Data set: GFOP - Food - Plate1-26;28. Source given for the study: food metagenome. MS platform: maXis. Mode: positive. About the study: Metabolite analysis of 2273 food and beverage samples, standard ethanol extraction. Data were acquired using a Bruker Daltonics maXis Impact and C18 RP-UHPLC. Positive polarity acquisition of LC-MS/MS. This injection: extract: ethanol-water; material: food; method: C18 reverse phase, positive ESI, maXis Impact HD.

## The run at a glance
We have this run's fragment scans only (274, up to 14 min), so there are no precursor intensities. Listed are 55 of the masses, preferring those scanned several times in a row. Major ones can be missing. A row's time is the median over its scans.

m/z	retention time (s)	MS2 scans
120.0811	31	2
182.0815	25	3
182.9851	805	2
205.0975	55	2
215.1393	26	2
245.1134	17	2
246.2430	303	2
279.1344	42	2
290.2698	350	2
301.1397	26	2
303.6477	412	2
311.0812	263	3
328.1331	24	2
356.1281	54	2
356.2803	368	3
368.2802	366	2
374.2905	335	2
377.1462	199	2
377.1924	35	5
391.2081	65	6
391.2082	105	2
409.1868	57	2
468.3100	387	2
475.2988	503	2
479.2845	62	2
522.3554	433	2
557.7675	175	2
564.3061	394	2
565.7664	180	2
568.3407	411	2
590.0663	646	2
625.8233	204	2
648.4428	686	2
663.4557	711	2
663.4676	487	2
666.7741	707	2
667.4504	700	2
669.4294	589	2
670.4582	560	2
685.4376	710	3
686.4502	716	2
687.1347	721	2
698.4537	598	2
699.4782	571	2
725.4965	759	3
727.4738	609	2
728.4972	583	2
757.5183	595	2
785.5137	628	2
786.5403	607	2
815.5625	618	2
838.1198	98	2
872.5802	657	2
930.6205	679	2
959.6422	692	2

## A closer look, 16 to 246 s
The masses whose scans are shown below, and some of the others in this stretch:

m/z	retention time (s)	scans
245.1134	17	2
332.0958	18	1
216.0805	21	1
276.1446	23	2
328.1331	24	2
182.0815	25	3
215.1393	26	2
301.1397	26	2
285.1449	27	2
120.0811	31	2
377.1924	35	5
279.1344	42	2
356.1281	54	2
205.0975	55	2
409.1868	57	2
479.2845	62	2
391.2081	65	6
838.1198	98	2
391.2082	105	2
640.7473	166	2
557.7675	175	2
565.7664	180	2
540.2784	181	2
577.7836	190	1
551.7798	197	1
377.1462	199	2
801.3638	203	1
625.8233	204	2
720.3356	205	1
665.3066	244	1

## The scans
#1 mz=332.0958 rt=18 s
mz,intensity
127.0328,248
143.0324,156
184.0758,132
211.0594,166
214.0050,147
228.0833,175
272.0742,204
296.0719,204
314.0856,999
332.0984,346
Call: Tentatively N-acetylneuraminate, CC(=O)NC1C(O)CC(O)(C(=O)O)OC1C(O)C(O)CO (C11H19NO9, [M+Na]+). (p = 0.64). Likely class: Organooxygen compounds.
Possible structures for C11H19NO9 [M+Na]+ (probability): N-acetylneuraminate, CC(=O)NC1C(O)CC(O)(C(=O)O)OC1C(O)C(O)CO, p=0.64 | CC(=O)NC1CC(O)(C(=O)O)OC(C(O)C(O)CO)C1O, p=0.03 | other, p=0.33
Assigned peaks: 143.0324: C4H8NaO4+ (loss of C7H11NO5) | 272.0742: C9H15NNaO7+ (loss of C2H4O2) | 314.0856: C11H17NNaO8+ (loss of H2O) | 332.0984: C11H19NNaO9+ (precursor)

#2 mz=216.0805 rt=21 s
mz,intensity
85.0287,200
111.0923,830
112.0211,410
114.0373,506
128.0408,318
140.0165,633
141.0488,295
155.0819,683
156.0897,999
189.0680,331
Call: Tentative composition C8H14N3O2S+. This spectrum alone may not be enough to confirm it. (p = 0.80).
Possible structures for C8H13N3O2S [M+H]+ (probability): Ovothiol B, CNC(Cc1c(S)ncn1C)C(=O)O, p=0.47 | other, p=0.53
Assigned peaks: 85.0287: C4H5O2+ (loss of C4H9N3S) | 111.0923: C6H11N2+ (loss of C2H3NO2S) | 112.0211: C5H6NS+ (loss of C3H8N2O2) | 114.0373: C5H8NS+ (loss of C3H6N2O2) | 140.0165: C6H6NOS+ (loss of C2H8N2O) | 141.0488: C6H9N2S+ (loss of C2H5NO2) | 155.0819: C7H11N2O2+ (loss of CH3NS)

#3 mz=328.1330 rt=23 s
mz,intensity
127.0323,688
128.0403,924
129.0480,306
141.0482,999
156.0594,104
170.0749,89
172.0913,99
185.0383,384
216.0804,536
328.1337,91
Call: Tentative formulas, best first: C14H22N3O4S+, score 0.58. If right, neutral C14H21N3O4S, [M+H]+. If C14H22N3O4S+: peaks explained: 216.0804 C8H14N3O2S+, 185.0383 C7H9N2O2S+, 172.0913 C7H14N3S+, 170.0749 C7H12N3S+, 156.0594 C6H10N3S+, 141.0482 C6H9N2S+, 129.0480 C5H9N2S+, 127.0323 C5H7N2S+. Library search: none.

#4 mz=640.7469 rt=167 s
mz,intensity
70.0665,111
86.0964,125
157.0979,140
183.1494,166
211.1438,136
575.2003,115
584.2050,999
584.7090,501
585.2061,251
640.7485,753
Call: Fragments with one fitting formula: 157.0979 C7H13N2O2+, 86.0964 C5H12N+. Formula: undetermined. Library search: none.

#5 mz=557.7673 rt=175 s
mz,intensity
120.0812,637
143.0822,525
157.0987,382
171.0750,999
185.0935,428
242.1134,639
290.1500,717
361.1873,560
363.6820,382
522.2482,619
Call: Fragments with one fitting formula: 143.0822 C6H11N2O2+, 120.0812 C8H10N+. Commonly read as 120.0812 (phenylalanine immonium), though other structures fit. Formula: undetermined. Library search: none.

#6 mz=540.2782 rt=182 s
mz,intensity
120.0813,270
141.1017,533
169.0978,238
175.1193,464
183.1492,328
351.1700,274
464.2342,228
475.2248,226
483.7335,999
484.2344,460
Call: Fragments with one fitting formula: 169.0978 C8H13N2O2+, 120.0813 C8H10N+. Commonly read as 120.0813 (phenylalanine immonium), though other structures fit. Formula: undetermined. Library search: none.

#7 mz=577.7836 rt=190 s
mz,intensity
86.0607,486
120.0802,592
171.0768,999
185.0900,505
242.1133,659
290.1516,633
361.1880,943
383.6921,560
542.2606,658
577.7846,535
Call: Fragments with one fitting formula: 171.0768 C7H11N2O3+, 86.0607 C4H8NO+. Formula: undetermined. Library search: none.

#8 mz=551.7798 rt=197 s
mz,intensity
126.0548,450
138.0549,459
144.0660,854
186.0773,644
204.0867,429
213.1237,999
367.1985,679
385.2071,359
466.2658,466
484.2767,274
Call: Fragments with one fitting formula: 144.0660 C6H10NO3+, 138.0549 C7H8NO2+, 126.0548 C6H8NO2+. Formula: undetermined. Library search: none.

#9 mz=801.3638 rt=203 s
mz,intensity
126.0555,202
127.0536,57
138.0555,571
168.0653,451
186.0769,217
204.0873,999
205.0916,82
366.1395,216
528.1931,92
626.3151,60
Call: C32H57N4O19+; most likely C32H56N4O19 as [M+H]+. No structure assigned. (p = 0.90). Likely class: Organooxygen compounds.
Assigned peaks: 126.0555: C6H8NO2+ | 127.0536: C10H7+ | 138.0555: C7H8NO2+ | 168.0653: C8H10NO3+ | 186.0769: C8H12NO4+ | 204.0873: C8H14NO5+ | 366.1395: C14H24NO10+ | 528.1931: C20H34NO15+ | 626.3151: C26H48N3O14+ (loss of C6H9NO5)

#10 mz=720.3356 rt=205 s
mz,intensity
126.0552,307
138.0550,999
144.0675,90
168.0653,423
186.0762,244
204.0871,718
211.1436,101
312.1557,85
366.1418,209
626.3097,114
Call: Fragments with one fitting formula: 138.0550 C7H8NO2+, 126.0552 C6H8NO2+. Formula: undetermined. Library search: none.

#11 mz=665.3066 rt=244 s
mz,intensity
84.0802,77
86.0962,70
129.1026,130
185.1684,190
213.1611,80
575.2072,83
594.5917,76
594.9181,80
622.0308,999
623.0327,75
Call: Fragments with one fitting formula: 129.1026 C6H13N2O+, 86.0962 C5H12N+. Formula: undetermined. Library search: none.

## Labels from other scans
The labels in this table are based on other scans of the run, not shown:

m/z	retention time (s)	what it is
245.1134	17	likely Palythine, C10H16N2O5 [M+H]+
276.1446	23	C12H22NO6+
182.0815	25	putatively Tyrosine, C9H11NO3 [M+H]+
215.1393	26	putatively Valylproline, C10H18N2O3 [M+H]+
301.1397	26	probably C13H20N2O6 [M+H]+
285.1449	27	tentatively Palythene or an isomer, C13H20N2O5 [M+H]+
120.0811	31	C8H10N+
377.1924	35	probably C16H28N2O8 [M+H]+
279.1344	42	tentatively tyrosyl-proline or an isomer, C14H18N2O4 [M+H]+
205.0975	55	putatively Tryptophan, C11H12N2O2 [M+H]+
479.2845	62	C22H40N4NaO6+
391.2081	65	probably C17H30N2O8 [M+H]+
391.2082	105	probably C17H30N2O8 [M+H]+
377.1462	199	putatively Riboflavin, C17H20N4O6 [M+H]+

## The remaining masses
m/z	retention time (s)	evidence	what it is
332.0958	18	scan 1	tentatively N-acetylneuraminate, C11H19NO9 [M+Na]+
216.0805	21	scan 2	tentatively C8H14N3O2S+
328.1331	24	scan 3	unknown
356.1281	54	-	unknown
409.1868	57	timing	probably [2M+H]+ of the molecule that gives 205.0975 (putatively Tryptophan)
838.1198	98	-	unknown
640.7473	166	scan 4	unknown
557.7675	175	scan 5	unknown
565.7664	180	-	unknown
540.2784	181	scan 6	unknown
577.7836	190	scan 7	unknown
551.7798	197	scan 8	unknown
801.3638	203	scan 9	probably C32H56N4O19 [M+H]+
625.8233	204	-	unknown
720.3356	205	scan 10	unknown
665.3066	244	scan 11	unknown

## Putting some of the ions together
- At 55 s, 2 masses probably come from one molecule, putatively Tryptophan (C11H12N2O2): 205.0975 [M+H]+ and 409.1868 [2M+H]+.